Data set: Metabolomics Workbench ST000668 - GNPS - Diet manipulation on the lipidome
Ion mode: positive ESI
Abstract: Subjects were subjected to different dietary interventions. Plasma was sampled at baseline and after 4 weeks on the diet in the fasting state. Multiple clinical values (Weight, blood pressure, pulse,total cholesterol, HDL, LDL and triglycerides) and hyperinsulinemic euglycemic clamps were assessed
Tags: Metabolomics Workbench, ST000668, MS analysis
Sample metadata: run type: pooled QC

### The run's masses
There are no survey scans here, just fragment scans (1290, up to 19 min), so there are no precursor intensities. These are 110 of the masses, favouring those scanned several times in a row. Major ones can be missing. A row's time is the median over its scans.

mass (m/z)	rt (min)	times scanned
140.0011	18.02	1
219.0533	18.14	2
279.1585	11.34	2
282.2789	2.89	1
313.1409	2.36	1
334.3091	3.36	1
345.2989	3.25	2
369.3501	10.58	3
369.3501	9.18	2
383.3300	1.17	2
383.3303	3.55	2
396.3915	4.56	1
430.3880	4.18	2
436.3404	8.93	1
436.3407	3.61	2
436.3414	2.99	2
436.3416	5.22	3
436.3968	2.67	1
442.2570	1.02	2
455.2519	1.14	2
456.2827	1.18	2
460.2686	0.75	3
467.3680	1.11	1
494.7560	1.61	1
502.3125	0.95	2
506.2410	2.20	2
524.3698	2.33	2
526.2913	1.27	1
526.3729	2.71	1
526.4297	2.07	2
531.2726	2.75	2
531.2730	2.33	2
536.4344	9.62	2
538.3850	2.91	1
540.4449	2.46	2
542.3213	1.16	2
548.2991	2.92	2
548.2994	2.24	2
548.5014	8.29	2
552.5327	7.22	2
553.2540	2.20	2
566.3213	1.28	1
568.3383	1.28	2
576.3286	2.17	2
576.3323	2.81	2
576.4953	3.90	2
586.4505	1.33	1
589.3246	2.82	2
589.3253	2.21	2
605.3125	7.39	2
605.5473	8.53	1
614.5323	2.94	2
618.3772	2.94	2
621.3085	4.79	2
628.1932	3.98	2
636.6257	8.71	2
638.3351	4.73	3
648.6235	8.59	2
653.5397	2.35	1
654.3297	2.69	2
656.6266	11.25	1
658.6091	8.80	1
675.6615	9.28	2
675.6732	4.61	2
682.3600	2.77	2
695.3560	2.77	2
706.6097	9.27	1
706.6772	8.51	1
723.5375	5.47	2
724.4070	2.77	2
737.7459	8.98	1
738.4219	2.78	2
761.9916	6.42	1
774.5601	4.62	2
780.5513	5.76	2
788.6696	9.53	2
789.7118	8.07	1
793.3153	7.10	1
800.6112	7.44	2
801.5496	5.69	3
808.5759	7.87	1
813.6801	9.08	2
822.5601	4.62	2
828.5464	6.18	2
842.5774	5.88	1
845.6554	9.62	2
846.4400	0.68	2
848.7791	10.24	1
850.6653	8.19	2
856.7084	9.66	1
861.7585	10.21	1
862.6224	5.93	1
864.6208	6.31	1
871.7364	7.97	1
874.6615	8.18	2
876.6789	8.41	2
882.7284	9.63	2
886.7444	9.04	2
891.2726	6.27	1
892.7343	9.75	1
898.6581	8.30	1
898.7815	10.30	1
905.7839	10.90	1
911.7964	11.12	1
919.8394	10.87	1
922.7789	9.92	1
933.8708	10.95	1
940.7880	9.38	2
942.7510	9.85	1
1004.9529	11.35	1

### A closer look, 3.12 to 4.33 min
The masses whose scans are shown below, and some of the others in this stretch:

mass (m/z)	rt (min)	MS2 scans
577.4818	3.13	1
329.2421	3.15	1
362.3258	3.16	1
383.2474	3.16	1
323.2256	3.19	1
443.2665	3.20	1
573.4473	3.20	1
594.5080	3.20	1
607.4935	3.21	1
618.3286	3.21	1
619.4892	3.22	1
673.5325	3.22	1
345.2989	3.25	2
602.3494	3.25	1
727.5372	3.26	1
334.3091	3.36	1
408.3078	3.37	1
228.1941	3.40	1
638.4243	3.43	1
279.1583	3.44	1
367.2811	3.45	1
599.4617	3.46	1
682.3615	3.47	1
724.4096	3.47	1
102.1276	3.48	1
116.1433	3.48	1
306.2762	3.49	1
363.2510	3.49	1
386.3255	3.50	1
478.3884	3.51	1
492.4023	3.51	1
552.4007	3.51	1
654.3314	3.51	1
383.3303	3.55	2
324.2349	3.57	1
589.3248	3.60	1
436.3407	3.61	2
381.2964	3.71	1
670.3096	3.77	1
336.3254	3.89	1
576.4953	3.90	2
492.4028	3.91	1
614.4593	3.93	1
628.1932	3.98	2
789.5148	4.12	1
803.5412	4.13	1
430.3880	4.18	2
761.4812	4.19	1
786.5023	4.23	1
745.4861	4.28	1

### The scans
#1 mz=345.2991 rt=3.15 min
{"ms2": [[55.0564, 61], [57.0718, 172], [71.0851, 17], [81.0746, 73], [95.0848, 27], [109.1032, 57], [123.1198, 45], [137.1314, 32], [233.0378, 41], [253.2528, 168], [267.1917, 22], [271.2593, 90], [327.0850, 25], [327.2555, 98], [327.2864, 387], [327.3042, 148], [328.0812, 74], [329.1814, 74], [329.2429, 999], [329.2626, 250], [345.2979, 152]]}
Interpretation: Ion formula C20H41O4+; adduct and structure open. A better scan would help confirm this. Much of the strong signal is not assigned to this ion.

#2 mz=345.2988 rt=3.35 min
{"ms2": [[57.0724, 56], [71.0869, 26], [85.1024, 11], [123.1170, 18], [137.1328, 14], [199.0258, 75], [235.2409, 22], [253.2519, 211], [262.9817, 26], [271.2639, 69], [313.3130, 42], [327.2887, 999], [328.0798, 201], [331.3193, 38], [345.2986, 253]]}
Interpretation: A weak lead: MG 17:0, C20H40O4, [M+H]+. (p = 0.61).
Fragment ions:
  m/z 253.2519 C17H33O+
  m/z 271.2639 C17H35O2+
  m/z 327.2887 C20H39O3+
  m/z 345.2986 precursor

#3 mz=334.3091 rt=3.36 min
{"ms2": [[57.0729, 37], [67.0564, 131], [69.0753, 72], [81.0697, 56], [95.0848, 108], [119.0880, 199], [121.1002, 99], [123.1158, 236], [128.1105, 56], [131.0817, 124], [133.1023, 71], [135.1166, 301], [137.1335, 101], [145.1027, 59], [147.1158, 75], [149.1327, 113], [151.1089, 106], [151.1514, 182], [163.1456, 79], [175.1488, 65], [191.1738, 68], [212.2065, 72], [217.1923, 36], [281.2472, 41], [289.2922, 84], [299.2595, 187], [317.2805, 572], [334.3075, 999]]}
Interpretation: Ion formula C22H40NO+; adduct and structure open.

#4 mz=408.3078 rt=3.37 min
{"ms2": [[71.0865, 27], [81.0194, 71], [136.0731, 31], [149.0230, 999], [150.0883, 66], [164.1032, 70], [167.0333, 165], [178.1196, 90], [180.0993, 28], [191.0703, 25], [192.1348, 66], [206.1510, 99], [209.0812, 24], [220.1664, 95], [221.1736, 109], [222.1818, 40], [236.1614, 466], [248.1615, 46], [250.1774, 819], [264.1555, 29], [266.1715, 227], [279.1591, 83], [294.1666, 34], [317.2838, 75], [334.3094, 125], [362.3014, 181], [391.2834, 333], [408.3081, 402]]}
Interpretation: Best ion formula, uncertain: C22H43NNaO4+. (p = 0.52).
Fragment ions:
  m/z 150.0883 C7H13NNaO+
  m/z 164.1032 C8H15NNaO+
  m/z 178.1196 C9H17NNaO+
  m/z 192.1348 C10H19NNaO+
  m/z 206.1510 C11H21NNaO+
  m/z 220.1664 C12H23NNaO+
  m/z 221.1736 C11H25O4+
  m/z 222.1818 C12H25NNaO+
  m/z 236.1614 C12H23NNaO2+
  m/z 248.1615 C13H23NNaO2+
  m/z 250.1774 C13H25NNaO2+
  m/z 266.1715 C13H25NNaO3+
  m/z 317.2838 C22H37O+
  m/z 362.3014 C21H41NNaO2+
  m/z 391.2834 C22H40NaO4+
  m/z 408.3081 precursor

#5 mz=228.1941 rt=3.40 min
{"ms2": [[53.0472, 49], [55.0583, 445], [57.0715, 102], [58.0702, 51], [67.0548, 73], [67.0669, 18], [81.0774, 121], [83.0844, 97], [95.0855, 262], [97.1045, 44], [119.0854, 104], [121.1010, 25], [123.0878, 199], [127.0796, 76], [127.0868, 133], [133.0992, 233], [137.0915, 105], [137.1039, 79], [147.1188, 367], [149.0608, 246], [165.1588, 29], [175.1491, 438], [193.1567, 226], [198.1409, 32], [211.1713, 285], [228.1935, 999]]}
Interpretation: Ion formula C13H26NO2+; adduct and structure open.

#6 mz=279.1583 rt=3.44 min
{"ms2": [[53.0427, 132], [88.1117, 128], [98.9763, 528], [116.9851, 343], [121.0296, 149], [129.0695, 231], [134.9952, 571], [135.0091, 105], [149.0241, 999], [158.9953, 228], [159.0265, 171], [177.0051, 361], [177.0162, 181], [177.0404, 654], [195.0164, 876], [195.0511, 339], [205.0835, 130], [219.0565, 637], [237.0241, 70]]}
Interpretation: Ion C16H23O4+, likely [M+H]+ of C16H22O4; structure open. Much of the strong signal is not assigned to this ion.

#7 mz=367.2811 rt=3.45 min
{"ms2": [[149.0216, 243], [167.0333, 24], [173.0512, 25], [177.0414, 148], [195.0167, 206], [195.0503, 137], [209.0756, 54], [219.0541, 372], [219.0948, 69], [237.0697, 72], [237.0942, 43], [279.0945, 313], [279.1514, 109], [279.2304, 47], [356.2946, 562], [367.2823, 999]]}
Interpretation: Best ion formula, uncertain: C20H40NaO4+. Another ion of the same compound would help confirm this. Much of the strong signal is not assigned to this ion.

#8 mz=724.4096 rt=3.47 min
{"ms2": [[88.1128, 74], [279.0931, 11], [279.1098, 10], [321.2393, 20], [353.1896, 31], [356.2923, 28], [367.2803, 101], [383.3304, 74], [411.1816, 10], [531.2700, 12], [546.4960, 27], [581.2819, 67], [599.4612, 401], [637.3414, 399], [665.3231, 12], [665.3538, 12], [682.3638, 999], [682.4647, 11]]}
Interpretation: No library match. No confident formula. Neutral losses: C3H6 to 682.3638. By mass alone: 88.1128 C5H14N+.

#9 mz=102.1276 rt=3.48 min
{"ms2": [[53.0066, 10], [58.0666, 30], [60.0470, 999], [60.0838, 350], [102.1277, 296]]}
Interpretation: Best ion formula, uncertain: C6H16N+. Much of the strong signal is not assigned to this ion.

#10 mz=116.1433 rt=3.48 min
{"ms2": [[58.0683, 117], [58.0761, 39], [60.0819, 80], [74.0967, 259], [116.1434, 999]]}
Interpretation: Ion C7H18N+, likely [M+H]+ of C7H17N; structure open. (p = 0.90). Class: Organonitrogen compounds.
Fragment ions:
  m/z 60.0819 C3H10N+
  m/z 74.0967 C4H12N+
  m/z 116.1434 precursor

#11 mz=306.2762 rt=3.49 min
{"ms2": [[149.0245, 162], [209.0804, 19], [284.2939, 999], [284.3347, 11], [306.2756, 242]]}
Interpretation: Ion formula C18H37NNaO+; adduct and structure open. Another ion of the same compound would help confirm this. Much of the strong signal is not assigned to this ion.

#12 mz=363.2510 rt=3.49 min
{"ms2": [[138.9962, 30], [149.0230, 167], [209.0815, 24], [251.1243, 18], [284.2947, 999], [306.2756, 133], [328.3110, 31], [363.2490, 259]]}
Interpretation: Ion formula C20H36NaO4+; adduct and structure open. Another ion of the same compound would help confirm this. Much of the strong signal is not assigned to this ion.

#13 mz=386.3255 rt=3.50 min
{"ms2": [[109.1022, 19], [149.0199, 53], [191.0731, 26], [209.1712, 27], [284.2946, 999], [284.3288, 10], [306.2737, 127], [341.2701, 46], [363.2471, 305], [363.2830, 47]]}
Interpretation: Best ion formula, uncertain: C22H44NO4+. (p = 0.59).
Fragment ions:
  m/z 284.2946 C18H38NO+
  m/z 341.2701 C20H37O4+

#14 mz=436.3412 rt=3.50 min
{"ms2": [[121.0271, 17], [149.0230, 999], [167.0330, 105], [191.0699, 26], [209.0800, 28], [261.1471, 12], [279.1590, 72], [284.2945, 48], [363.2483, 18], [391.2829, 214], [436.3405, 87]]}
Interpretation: Ion C26H46NO4+, likely [M+NH4]+ of C26H42O4; structure open. (p = 0.84). Class: Benzene and substituted derivatives. A better scan would help confirm this.
Fragment ions:
  m/z 149.0230 C8H5O3+
  m/z 167.0330 C8H7O4+
  m/z 279.1590 C16H23O4+
  m/z 284.2945 C18H38NO+
  m/z 391.2829 C24H39O4+
  m/z 436.3405 precursor

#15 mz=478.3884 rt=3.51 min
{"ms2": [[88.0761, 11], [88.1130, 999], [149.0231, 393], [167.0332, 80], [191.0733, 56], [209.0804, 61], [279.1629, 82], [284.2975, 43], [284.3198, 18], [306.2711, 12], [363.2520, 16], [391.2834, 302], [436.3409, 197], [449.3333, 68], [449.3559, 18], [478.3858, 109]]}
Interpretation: Best ion formula, uncertain: C29H52NO4+. (p = 0.83).
Fragment ions:
  m/z 88.1130 C5H14N+
  m/z 149.0231 C8H5O3+
  m/z 167.0332 C8H7O4+
  m/z 209.0804 C11H13O4+
  m/z 391.2834 C24H39O4+
  m/z 436.3409 C26H46NO4+
  m/z 478.3858 precursor

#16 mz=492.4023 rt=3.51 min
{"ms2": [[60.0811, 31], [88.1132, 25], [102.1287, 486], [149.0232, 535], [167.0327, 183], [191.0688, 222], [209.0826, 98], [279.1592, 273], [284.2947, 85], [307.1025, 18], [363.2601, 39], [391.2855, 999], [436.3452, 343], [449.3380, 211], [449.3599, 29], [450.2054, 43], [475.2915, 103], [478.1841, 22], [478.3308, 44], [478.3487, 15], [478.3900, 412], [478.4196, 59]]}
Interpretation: Ion formula C30H54NO4+; adduct and structure open. (p = 0.93).
Fragment ions:
  m/z 102.1287 C6H16N+
  m/z 149.0232 C8H5O3+
  m/z 167.0327 C8H7O4+
  m/z 191.0688 C11H11O3+
  m/z 279.1592 C16H23O4+
  m/z 284.2947 C18H38NO+
  m/z 391.2855 C24H39O4+
  m/z 436.3452 C26H46NO4+
  m/z 478.3900 C29H52NO4+

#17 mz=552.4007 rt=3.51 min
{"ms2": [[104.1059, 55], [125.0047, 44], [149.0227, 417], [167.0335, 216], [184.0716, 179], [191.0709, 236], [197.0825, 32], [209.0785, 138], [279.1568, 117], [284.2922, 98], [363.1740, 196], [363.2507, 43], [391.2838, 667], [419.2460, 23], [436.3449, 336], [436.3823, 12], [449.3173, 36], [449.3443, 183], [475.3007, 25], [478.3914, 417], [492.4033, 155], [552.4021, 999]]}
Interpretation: A weak lead: LPC 20:0 or its isomer PC O-20:0, C28H58NO7P, [M+H]+. A better scan would help confirm this. (p = 0.60).
Fragment ions:
  m/z 104.1059 C5H14NO+
  m/z 149.0227 C8H5O3+
  m/z 167.0335 C8H7O4+
  m/z 184.0716 C5H15NO4P+
  m/z 191.0709 C11H11O3+
  m/z 279.1568 C16H23O4+
  m/z 284.2922 C18H38NO+
  m/z 449.3173 C27H46O3P+
  m/z 552.4021 precursor

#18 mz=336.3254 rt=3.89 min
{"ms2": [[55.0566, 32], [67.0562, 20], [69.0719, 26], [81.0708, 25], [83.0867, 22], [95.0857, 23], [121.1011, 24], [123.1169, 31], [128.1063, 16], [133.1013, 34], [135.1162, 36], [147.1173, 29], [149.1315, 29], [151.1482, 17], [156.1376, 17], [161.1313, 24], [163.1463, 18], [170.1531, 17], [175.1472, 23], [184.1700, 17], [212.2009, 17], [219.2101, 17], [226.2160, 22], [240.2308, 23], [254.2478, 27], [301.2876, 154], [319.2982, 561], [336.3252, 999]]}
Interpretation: Best ion formula, uncertain: C22H42NO+. (p = 0.86).
Fragment ions:
  m/z 81.0708 C6H9+
  m/z 95.0857 C7H11+
  m/z 121.1011 C9H13+
  m/z 123.1169 C9H15+
  m/z 133.1013 C10H13+
  m/z 135.1162 C10H15+
  m/z 147.1173 C11H15+
  m/z 149.1315 C11H17+
  m/z 161.1313 C12H17+
  m/z 175.1472 C13H19+
  m/z 240.2308 C15H30NO+
  m/z 254.2478 C16H32NO+
  m/z 301.2876 C22H37+
  m/z 319.2982 C22H39O+
  m/z 336.3252 precursor

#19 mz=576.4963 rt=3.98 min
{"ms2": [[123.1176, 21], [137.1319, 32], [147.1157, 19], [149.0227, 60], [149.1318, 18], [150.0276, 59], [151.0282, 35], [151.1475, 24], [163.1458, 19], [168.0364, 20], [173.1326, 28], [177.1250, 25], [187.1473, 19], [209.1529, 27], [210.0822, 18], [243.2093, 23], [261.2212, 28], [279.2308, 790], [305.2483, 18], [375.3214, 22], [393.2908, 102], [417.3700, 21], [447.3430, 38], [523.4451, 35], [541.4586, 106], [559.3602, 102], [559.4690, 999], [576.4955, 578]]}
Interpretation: Ion formula C36H66NO4+; adduct and structure open. (p = 1.00).
Fragment ions:
  m/z 149.0227 C8H5O3+
  m/z 279.2308 C18H31O2+
  m/z 541.4586 C36H61O3+
  m/z 559.4690 C36H63O4+
  m/z 576.4955 precursor

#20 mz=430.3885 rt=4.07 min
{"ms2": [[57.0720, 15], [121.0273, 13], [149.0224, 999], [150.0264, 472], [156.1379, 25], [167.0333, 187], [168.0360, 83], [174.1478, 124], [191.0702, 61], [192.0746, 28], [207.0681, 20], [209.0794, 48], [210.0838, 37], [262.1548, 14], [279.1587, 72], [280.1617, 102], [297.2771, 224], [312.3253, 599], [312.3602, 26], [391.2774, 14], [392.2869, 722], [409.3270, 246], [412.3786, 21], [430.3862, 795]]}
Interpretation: Ion C25H52NO4+, likely [M+H]+ of C25H51NO4; structure open.

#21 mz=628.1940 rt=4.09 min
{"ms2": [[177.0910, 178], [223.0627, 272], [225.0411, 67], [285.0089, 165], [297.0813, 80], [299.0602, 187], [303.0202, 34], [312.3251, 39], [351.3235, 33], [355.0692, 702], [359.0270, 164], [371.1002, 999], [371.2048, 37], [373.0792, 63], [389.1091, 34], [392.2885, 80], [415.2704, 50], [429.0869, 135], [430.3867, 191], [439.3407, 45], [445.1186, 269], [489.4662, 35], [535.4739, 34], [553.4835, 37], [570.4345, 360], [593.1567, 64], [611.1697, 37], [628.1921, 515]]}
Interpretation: Likely siloxane background ion. (p = 0.95)

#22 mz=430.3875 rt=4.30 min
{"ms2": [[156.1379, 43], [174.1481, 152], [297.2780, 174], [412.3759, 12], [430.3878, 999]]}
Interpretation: Ion C25H52NO4+, likely [M+H]+ of C25H51NO4; structure open. (p = 0.98). Class: Fatty Acyls.
Fragment ions:
  m/z 156.1379 C9H18NO+
  m/z 174.1481 C9H20NO2+
  m/z 297.2780 C19H37O2+
  m/z 412.3759 C25H50NO3+
  m/z 430.3878 precursor
Chance of each structure for C25H51NO4 [M+H]+:
  CCCCCCCCCCCCCCCC(=O)OC(C)CN(CC(C)O)CC(C)O (in silico): 0.17
  not listed: 0.83

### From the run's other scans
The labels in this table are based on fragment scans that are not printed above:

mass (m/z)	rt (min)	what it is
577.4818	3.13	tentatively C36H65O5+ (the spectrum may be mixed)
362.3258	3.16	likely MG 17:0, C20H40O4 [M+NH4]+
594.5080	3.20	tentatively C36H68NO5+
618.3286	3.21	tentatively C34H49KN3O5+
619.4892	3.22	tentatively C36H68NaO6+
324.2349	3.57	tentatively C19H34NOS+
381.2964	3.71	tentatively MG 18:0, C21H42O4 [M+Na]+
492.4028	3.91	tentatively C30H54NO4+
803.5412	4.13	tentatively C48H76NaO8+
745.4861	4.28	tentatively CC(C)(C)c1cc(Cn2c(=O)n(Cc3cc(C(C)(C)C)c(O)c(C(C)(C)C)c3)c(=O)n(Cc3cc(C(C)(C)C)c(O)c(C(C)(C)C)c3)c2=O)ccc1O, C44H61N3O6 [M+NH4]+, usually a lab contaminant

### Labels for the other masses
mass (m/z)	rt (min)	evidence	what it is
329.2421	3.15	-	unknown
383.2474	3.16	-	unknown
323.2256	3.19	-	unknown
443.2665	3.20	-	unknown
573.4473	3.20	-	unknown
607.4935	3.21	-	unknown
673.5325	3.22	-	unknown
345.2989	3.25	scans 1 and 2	tentatively MG 17:0, C20H40O4 [M+H]+
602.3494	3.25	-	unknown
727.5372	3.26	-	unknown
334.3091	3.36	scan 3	probably C22H40NO+
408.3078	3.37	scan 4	tentatively C22H43NNaO4+
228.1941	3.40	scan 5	probably C13H26NO2+
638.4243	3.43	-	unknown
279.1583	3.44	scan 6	probably C16H22O4 [M+H]+ (the spectrum may be mixed)
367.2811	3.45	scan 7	tentatively C20H40NaO4+ (the spectrum may be mixed)
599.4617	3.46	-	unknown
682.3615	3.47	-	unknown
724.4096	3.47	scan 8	unknown
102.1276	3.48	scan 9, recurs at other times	tentatively C6H16N+ (the spectrum may be mixed) (perhaps background, or a peak's tail)
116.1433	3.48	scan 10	probably C7H17N [M+H]+
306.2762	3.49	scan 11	probably C18H37NNaO+ (the spectrum may be mixed)
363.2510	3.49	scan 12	probably C20H36NaO4+ (the spectrum may be mixed)
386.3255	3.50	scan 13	tentatively C22H44NO4+
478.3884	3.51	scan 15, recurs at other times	tentatively C29H52NO4+ (perhaps background, or a peak's tail)
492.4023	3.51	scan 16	C30H54NO4+
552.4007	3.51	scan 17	tentatively LPC 20:0 or its isomer PC O-20:0, C28H58NO7P [M+H]+, often an added standard
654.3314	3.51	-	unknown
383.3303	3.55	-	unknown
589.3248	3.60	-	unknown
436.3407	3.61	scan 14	probably C26H42O4 [M+NH4]+
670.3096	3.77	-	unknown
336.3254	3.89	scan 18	tentatively C22H42NO+
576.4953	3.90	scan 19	C36H66NO4+
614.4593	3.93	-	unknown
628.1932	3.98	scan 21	probably a siloxane background ion
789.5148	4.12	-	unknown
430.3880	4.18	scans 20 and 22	probably C25H51NO4 [M+H]+
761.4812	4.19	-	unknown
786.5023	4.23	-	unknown